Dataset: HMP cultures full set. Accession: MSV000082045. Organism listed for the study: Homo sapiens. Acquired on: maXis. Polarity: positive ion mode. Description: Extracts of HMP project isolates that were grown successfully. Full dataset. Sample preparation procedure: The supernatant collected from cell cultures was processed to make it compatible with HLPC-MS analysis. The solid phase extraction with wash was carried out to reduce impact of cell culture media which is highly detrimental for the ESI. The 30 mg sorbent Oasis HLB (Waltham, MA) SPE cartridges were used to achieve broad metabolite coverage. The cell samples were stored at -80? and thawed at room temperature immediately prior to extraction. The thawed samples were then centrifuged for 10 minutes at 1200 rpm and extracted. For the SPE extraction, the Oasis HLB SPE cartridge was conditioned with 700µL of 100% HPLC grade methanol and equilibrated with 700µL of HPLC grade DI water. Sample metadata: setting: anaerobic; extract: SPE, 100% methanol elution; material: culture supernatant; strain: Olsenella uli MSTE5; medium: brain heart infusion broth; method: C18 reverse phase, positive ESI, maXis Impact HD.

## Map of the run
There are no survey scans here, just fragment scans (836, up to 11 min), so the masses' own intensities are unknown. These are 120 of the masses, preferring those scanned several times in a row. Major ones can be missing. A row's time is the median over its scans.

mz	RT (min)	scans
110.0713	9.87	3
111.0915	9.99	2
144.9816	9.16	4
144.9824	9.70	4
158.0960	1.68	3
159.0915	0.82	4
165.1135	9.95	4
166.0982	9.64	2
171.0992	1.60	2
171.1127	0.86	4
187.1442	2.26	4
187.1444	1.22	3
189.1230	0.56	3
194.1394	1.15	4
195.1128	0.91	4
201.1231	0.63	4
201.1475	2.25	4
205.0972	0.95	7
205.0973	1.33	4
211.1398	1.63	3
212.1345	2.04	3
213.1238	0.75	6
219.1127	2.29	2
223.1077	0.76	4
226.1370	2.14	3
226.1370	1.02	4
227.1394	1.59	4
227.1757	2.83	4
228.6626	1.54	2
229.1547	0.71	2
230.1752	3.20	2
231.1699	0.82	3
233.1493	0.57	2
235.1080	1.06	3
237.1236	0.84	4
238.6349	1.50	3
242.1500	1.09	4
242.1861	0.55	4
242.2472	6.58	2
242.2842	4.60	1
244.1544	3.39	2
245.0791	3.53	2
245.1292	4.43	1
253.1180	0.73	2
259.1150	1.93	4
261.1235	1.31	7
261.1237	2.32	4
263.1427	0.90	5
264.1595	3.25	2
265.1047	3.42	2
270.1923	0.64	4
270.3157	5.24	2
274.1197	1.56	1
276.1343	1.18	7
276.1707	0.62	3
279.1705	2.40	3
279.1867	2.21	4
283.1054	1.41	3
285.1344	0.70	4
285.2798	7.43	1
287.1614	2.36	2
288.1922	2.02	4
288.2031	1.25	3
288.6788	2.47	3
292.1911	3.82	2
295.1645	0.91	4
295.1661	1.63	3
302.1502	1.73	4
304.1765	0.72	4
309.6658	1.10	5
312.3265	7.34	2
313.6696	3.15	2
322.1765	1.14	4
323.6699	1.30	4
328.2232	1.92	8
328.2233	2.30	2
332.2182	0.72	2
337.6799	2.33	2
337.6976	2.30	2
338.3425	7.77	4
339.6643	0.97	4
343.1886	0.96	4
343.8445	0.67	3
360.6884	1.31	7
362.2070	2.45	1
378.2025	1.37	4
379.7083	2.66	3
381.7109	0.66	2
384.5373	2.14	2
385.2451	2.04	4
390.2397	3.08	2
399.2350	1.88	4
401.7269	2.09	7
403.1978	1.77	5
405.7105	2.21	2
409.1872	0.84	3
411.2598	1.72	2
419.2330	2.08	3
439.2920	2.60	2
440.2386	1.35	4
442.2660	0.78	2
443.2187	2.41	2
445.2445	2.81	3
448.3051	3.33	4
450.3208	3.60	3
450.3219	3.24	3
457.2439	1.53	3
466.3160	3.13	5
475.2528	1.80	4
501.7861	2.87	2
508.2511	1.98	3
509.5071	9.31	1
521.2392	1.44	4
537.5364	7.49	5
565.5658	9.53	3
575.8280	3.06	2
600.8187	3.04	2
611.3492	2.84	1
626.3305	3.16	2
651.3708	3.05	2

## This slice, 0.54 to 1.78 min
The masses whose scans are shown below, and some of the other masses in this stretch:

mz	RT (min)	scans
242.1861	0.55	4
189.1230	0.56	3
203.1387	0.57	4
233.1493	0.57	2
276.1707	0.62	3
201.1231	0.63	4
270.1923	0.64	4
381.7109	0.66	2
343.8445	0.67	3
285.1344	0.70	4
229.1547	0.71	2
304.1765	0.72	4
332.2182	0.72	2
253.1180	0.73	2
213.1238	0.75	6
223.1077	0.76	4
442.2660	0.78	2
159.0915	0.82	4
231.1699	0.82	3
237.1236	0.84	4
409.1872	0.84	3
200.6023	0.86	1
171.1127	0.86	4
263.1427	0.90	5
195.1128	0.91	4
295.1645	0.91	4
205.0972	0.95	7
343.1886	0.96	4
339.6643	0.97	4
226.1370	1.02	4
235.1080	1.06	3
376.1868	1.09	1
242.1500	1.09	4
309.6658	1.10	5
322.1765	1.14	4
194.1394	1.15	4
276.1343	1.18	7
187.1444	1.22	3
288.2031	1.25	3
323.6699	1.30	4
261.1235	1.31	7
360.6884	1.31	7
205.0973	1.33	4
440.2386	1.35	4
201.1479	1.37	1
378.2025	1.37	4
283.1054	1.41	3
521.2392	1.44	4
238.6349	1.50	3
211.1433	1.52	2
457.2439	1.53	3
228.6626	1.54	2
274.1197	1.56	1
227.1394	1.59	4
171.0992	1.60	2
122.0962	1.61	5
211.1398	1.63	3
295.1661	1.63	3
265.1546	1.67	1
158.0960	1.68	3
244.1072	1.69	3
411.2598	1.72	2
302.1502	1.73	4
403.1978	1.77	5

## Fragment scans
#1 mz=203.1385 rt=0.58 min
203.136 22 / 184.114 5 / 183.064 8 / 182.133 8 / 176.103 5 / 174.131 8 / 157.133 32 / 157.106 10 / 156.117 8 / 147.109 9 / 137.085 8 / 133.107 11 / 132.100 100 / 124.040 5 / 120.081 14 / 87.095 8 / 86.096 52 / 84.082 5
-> Likely formula C9H18N2O3 ([M+H]+, ion C9H19N2O3+). Class: Carboxylic acids and derivatives.
Assigned peaks: 86.096 = C5H12N+; 132.100 = C6H14NO2+; 157.133 = C8H17N2O+; 203.136 = C9H19N2O3+ precursor
Possible structures for C9H18N2O3 [M+H]+ (probability): Ala-Leu, CC(C)CC(NC(=O)C(C)N)C(=O)O (0.26); Ala-Ile, CCC(C)C(NC(=O)C(C)N)C(=O)O (0.24); not listed (0.50)

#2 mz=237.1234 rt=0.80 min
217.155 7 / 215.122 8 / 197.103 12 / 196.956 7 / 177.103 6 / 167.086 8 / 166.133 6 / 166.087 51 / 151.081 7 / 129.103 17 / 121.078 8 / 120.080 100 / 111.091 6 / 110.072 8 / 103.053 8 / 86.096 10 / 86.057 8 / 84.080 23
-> Likely formula C12H16N2O3 ([M+H]+, ion C12H17N2O3+). Class: Carboxylic acids and derivatives.
Assigned peaks: 84.080 = C5H10N+; 86.096 = C5H12N+; 103.053 = C8H7+; 111.091 = C6H11N2+; 129.103 = C6H13N2O+; 166.087 = C9H12NO2+; 177.103 = C10H13N2O+; 197.103 = C10H15NO3+•
Possible structures for C12H16N2O3 [M+H]+ (probability): Ala-phe, CC(N)C(=O)NC(Cc1ccccc1)C(=O)O (0.22); beta-Ala-Phe, NCCC(=O)NC(Cc1ccccc1)C(=O)O (0.16); not listed (0.62)

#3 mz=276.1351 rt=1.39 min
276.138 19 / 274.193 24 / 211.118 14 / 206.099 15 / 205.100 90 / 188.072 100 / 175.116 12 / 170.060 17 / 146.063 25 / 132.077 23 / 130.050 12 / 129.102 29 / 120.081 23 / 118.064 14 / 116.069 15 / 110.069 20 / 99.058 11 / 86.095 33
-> Likely formula C14H17N3O3 ([M+H]+, ion C14H18N3O3+).

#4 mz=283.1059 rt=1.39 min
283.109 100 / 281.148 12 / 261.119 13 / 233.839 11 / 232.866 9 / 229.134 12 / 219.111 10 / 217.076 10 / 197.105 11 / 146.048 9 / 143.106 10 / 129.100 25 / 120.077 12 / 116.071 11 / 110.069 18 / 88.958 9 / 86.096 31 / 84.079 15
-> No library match. No formula scored well. Precursor loses C3H2O3 to 197.105. Low-mass fragments fit 116.071 C5H10NO2+, 86.096 C5H12N+.

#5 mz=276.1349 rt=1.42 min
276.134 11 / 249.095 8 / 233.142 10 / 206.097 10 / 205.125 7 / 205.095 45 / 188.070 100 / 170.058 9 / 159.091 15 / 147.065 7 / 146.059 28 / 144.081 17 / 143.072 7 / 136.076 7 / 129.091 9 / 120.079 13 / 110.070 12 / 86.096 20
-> Likely formula C14H17N3O3 ([M+H]+, ion C14H18N3O3+).
Assigned peaks: 86.096 = C5H12N+; 110.070 = C5H8N3+; 129.091 = C7H13O2+; 144.081 = C10H10N+; 146.059 = C9H8NO+; 159.091 = C10H11N2+; 170.058 = C11H8NO+; 188.070 = C11H10NO2+; 205.095 = C11H13N2O2+; 276.134 = C14H18N3O3+ precursor
Possible structures for C14H17N3O3 [M+H]+ (probability): Alanyl-tryptophan, CC(N)C(=O)NC(Cc1c[nH]c2ccccc12)C(=O)O (0.38); 2-(3-aminopropanoylamino)-3-(1H-indol-3-yl)propanoic acid, NCCC(=O)NC(Cc1c[nH]c2ccccc12)C(=O)O (in silico) (0.03); not listed (0.59)

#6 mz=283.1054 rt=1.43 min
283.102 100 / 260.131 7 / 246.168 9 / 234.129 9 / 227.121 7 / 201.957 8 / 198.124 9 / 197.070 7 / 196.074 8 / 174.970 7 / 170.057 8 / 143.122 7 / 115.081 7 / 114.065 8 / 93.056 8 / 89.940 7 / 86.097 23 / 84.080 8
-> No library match. No formula scored well. Low-mass fragments fit 114.065 C4H8N3O+, 86.097 C5H12N+, 84.080 C5H10N+.

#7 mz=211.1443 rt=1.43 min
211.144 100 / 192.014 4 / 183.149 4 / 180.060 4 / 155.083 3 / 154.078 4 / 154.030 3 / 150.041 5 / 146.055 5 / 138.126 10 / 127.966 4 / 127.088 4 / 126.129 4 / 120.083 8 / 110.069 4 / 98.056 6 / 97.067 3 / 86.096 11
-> Tentatively Cyclo(proline-leucine), CC(C)CC1NC(=O)C2CCCN2C1=O or a related isomer (C11H18N2O2, [M+H]+).

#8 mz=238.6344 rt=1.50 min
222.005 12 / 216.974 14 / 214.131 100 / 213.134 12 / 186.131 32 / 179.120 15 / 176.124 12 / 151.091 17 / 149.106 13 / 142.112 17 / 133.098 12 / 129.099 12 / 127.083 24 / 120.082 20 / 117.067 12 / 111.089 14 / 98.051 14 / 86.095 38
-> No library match. No formula scored well.

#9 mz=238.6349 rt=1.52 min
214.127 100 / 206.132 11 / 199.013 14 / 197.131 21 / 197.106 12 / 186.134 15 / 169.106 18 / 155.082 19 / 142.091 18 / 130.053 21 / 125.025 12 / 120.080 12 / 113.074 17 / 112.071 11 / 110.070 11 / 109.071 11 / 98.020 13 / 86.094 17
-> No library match. No formula scored well.

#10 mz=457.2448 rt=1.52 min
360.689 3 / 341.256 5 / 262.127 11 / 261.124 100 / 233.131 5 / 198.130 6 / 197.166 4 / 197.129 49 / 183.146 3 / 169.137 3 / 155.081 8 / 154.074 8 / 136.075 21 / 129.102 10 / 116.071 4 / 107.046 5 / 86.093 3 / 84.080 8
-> Tentatively Mabetailiamide, CC(C)C1NC(=O)C2CCCN2C(=O)C(Cc2ccc(O)cc2)NC(=O)C2CCCN2C1=O or a related isomer (C24H32N4O5, [M+H]+). Class: Carboxylic acids and derivatives.
Assigned peaks: 84.080 = C5H10N+; 129.102 = C6H13N2O+; 136.075 = C8H10NO+; 155.081 = C7H11N2O2+; 197.129 = C10H17N2O2+; 233.131 = C18H17+; 261.124 = C14H17N2O3+; 341.256 = C22H33N2O+

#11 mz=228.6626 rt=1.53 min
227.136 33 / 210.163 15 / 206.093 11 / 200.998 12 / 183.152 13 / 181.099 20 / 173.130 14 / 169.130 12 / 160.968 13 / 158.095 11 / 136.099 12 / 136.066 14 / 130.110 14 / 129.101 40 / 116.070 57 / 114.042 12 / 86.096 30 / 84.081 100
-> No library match. No formula scored well.

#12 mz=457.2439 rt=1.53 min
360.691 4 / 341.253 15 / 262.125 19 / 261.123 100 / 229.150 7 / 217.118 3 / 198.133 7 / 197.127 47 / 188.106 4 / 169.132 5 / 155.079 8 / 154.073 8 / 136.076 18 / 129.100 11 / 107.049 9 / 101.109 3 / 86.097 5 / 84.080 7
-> Tentatively Mabetailiamide, CC(C)C1NC(=O)C2CCCN2C(=O)C(Cc2ccc(O)cc2)NC(=O)C2CCCN2C1=O or a related isomer (C24H32N4O5, [M+H]+). Class: Carboxylic acids and derivatives.
Assigned peaks: 84.080 = C5H10N+; 86.097 = C5H12N+; 107.049 = C7H7O+; 136.076 = C8H10NO+; 169.132 = C9H17N2O+; 197.127 = C10H17N2O2+; 261.123 = C14H17N2O3+

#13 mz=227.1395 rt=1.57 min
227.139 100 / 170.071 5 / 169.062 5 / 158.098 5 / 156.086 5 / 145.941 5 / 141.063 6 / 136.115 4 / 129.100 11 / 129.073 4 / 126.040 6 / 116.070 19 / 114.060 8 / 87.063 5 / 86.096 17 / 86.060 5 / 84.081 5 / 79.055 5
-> Composition C11H19N2O3+; not identified further. A better scan would help confirm this.

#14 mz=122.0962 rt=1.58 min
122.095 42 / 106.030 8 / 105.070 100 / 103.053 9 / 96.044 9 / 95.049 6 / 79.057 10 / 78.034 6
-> Composition C8H12N+; not identified further. Class: Benzene and substituted derivatives. A better scan would help confirm this.
Assigned peaks: 78.034 = C5H4N+; 105.070 = C8H9+; 122.095 = C8H12N+ precursor

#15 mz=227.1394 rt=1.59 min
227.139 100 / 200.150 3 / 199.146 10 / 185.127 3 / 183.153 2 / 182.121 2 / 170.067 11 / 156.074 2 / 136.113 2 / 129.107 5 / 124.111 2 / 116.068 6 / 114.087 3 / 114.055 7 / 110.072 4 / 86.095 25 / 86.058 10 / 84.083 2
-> Likely formula C11H18N2O3 ([M+H]+, ion C11H19N2O3+). A better scan would help confirm this.
Assigned peaks: 86.095 = C5H12N+; 114.055 = C5H8NO2+; 124.111 = C8H14N+; 136.113 = C9H14N+; 170.067 = C7H10N2O3+•; 185.127 = C9H17N2O2+; 227.139 = C11H19N2O3+ precursor
Possible structures for C11H18N2O3 [M+H]+ (probability): cyclo(L-Leu-L-4-Hyp), CC(C)CC1NC(=O)C2CC(O)CN2C1=O (0.10); cyclo(2-Hydroxy-Pro-Leu), CC(C)CC1NC(=O)C2(O)CCCN2C1=O (0.05); not listed (0.85)

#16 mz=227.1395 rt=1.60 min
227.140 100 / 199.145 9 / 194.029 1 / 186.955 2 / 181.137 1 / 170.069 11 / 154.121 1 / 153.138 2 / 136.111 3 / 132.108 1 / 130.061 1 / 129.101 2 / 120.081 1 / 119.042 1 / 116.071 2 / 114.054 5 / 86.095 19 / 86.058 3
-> Likely formula C11H18N2O3 ([M+H]+, ion C11H19N2O3+). Class: Carboxylic acids and derivatives.
Assigned peaks: 86.095 = C5H12N+; 114.054 = C5H8NO2+; 116.071 = C5H10NO2+; 129.101 = C6H13N2O+; 136.111 = C9H14N+; 153.138 = C9H17N2+; 170.069 = C7H10N2O3+•; 199.145 = C10H19N2O2+; 227.140 = C11H19N2O3+ precursor
Possible structures for C11H18N2O3 [M+H]+ (probability): CCC(C)C1NC(=O)C2CC(O)CN2C1=O (0.08); cyclo(L-Leu-L-4-Hyp), CC(C)CC1NC(=O)C2CC(O)CN2C1=O (0.06); not listed (0.86)

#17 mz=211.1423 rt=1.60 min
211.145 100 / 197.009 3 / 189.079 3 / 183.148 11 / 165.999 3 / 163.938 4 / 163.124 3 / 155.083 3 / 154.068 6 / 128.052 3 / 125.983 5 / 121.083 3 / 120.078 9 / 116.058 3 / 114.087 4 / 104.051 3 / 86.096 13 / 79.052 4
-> Composition C11H19N2O2+; not identified further. A better scan would help confirm this.

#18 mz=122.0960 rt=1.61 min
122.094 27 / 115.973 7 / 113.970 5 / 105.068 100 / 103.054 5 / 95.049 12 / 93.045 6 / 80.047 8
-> Tentative composition C8H12N+. A better scan would help confirm this.

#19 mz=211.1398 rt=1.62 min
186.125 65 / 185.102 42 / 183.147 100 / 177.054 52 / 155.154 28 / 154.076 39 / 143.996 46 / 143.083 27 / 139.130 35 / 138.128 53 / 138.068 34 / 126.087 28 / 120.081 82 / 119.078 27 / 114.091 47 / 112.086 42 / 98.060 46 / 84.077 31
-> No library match. No formula scored well. Low-mass fragments fit 155.154 C9H19N2+, 138.128 C9H16N+.

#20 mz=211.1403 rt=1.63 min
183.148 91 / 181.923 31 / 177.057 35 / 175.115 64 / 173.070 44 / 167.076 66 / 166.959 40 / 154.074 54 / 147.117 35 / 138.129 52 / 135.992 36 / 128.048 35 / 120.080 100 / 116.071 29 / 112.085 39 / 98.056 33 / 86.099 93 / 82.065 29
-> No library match. No formula scored well. Low-mass fragments fit 116.071 C5H10NO2+.

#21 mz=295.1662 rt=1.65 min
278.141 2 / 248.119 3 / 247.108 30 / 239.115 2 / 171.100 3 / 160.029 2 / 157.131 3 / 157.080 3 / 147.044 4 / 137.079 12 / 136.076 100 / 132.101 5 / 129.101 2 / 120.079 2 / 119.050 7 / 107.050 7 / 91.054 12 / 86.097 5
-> Likely H-Tyr-Leu-OH, CC(C)CC(NC(=O)C(N)Cc1ccc(O)cc1)C(=O)O or a close isomer (C15H22N2O4, [M+H]+). Class: Carboxylic acids and derivatives.
Assigned peaks: 91.054 = C7H7+; 119.050 = C8H7O+; 132.101 = C6H14NO2+; 136.076 = C8H10NO+; 147.044 = C9H7O2+; 247.108 = C13H15N2O3+

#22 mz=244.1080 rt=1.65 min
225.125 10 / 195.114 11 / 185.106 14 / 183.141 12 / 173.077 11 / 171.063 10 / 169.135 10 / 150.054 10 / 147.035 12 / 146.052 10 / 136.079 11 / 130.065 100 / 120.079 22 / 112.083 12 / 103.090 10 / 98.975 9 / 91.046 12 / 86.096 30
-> Likely formula C13H13N3O2 ([M+H]+, ion C13H14N3O2+).
Assigned peaks: 130.065 = C9H8N+; 150.054 = C8H8NO2+; 185.106 = C12H13N2+

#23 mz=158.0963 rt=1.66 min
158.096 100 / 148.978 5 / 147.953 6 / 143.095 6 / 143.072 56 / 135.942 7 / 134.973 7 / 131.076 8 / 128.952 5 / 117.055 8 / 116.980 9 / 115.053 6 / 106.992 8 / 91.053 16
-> Likely formula C11H11N ([M+H]+, ion C11H12N+).
Assigned peaks: 91.053 = C7H7+; 115.053 = C9H7+; 143.072 = C10H9N+•; 158.096 = C11H12N+ precursor
Possible structures for C11H11N [M+H]+ (probability): 5-ethenyl-3-methyl-1H-indole, C=Cc1ccc2[nH]cc(C)c2c1 (0.11); 2,6-Dimethylquinoline, Cc1ccc2nc(C)ccc2c1 (0.06); 7-ethynyl-2-methyl-5,6-dihydro-1H-indole, C#CC1=c2[nH]c(C)cc2=CCC1 (0.06); not listed (0.77)

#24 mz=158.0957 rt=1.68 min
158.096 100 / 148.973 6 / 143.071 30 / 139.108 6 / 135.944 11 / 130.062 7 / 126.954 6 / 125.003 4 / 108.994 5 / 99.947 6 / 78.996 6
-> Composition C11H12N+; not identified further. A better scan would help confirm this.

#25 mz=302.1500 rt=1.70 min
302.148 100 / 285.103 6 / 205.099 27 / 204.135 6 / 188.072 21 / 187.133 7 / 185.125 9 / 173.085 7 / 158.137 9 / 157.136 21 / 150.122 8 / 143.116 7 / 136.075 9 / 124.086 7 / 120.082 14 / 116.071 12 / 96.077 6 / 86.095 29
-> Tentative composition C16H20N3O3+. A better scan would help confirm this.

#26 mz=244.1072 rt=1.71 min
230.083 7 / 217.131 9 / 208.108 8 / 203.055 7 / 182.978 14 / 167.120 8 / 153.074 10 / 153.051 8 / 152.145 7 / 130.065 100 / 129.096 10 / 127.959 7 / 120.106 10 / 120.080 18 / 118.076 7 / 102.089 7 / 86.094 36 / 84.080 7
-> Tentative composition C13H14N3O2+.
Assigned peaks: 84.080 = C5H10N+; 130.065 = C9H8N+

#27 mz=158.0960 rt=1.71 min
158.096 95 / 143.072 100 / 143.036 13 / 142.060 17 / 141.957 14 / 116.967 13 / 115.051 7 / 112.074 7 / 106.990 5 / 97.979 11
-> Composition C11H12N+; not identified further. A better scan would help confirm this.
Assigned peaks: 143.072 = C10H9N+•; 158.096 = C11H12N+ precursor

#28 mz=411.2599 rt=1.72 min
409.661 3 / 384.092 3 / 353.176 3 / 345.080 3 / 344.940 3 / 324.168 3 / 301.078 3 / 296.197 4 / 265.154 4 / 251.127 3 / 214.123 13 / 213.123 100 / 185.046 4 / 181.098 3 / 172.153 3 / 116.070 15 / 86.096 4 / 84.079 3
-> Likely CC(C)C(N)C(=O)NC(C(=O)N1CCCC1C(=O)N1CCCC1C(=O)O)C(C)C or a close isomer (C20H34N4O5, [M+H]+). Class: Polypeptides.
Assigned peaks: 116.070 = C5H10NO2+; 213.123 = C10H17N2O3+; 214.123 = C14H16NO+; 265.154 = C14H21N2O3+

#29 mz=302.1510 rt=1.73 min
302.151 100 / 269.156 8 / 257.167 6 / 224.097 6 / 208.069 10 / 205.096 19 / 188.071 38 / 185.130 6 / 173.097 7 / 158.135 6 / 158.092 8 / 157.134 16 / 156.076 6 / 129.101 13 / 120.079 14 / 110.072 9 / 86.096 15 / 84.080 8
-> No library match. Candidate ion formulas, none certain: C16H20N3O3+ 0.12. Low-mass fragments fit 86.096 C5H12N+, 84.080 C5H10N+.

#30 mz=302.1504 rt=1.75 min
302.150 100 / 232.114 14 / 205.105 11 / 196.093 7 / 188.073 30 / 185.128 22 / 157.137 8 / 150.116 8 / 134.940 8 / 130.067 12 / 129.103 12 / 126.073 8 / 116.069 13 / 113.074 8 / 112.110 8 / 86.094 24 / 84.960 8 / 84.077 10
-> Composition C16H20N3O3+; not identified further. A better scan would help confirm this.

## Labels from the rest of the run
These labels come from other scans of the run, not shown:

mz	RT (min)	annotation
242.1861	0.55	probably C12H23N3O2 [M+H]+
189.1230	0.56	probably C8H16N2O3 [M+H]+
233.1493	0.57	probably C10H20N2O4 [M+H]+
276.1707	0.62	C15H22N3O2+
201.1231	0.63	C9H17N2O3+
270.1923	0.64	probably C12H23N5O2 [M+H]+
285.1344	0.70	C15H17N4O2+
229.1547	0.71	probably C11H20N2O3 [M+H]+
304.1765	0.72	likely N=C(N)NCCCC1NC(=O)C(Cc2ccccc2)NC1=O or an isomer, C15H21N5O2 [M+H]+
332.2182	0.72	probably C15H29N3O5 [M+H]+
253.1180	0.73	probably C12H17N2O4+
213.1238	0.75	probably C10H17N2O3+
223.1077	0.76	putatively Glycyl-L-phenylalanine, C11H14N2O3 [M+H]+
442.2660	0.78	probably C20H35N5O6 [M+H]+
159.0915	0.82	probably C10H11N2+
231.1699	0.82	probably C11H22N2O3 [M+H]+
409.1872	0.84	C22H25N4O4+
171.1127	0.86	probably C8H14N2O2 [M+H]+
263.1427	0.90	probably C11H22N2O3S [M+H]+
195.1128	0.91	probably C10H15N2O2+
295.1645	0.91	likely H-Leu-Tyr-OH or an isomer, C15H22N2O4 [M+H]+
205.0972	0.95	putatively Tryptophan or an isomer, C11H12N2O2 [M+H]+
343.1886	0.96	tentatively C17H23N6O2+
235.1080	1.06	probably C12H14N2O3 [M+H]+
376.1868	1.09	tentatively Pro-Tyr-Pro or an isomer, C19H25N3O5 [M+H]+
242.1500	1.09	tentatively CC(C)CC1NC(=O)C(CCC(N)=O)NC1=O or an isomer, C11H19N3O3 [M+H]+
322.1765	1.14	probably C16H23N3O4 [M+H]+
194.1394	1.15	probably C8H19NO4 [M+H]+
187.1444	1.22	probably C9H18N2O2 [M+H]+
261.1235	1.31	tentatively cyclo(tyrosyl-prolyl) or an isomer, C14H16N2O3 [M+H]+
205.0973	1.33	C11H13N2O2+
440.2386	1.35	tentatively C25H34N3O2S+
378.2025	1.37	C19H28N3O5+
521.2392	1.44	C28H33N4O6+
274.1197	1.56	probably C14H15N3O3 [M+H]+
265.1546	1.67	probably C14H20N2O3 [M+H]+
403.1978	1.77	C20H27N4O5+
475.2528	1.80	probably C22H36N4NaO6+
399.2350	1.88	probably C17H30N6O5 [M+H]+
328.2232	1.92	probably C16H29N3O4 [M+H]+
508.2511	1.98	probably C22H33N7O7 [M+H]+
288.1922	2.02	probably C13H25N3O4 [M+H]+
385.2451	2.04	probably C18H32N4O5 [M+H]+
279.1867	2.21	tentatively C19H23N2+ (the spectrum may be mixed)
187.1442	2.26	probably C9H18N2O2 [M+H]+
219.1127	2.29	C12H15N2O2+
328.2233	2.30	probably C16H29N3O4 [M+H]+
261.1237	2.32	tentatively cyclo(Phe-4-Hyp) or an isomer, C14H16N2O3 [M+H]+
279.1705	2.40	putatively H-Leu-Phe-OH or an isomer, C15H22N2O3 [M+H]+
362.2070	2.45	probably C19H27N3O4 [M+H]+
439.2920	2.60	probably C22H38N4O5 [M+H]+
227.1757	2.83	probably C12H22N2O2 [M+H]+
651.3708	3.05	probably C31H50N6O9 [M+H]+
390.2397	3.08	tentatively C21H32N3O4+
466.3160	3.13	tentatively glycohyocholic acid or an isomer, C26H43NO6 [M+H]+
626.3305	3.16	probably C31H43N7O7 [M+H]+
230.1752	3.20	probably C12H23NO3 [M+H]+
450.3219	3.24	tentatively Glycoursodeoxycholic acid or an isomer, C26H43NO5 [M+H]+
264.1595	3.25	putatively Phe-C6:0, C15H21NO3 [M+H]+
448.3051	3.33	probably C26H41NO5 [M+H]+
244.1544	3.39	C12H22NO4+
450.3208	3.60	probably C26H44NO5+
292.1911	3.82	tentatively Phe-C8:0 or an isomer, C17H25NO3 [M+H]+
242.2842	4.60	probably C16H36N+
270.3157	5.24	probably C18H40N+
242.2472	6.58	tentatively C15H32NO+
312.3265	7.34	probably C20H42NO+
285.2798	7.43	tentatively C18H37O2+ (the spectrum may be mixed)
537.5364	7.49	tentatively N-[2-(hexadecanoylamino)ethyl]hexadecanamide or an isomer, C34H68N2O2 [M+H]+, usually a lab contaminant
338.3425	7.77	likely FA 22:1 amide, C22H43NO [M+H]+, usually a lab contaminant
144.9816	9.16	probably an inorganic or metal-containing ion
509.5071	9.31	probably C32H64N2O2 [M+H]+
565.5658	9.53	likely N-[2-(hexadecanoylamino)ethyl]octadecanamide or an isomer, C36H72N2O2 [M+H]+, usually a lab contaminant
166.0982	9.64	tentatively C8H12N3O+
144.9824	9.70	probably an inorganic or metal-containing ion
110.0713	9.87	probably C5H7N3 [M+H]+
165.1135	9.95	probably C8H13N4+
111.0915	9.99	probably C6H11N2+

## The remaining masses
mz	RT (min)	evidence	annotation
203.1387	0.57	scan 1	probably C9H18N2O3 [M+H]+
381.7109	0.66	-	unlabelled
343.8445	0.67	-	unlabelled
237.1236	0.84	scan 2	probably C12H16N2O3 [M+H]+
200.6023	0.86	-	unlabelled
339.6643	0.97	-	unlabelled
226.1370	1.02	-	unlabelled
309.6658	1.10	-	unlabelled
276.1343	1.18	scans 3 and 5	probably C14H17N3O3 [M+H]+
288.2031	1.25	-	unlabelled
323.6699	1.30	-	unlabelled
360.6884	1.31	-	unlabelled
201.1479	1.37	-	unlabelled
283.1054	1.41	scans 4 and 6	unlabelled
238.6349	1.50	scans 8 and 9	unlabelled
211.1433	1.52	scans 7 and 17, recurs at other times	tentatively Cyclo(proline-leucine) or an isomer, C11H18N2O2 [M+H]+ (perhaps background, or a peak's tail)
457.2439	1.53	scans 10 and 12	tentatively Mabetailiamide or an isomer, C24H32N4O5 [M+H]+
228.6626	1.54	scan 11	unlabelled
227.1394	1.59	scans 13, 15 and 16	probably C11H18N2O3 [M+H]+
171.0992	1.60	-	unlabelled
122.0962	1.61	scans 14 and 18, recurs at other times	probably C8H12N+ (perhaps background, or a peak's tail)
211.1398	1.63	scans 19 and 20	unlabelled
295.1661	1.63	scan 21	likely H-Tyr-Leu-OH or an isomer, C15H22N2O4 [M+H]+
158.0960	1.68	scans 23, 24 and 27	probably C11H11N [M+H]+
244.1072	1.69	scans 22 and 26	probably C13H13N3O2 [M+H]+
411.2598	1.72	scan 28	likely CC(C)C(N)C(=O)NC(C(=O)N1CCCC1C(=O)N1CCCC1C(=O)O)C(C)C or an isomer, C20H34N4O5 [M+H]+
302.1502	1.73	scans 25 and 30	tentatively C16H20N3O3+
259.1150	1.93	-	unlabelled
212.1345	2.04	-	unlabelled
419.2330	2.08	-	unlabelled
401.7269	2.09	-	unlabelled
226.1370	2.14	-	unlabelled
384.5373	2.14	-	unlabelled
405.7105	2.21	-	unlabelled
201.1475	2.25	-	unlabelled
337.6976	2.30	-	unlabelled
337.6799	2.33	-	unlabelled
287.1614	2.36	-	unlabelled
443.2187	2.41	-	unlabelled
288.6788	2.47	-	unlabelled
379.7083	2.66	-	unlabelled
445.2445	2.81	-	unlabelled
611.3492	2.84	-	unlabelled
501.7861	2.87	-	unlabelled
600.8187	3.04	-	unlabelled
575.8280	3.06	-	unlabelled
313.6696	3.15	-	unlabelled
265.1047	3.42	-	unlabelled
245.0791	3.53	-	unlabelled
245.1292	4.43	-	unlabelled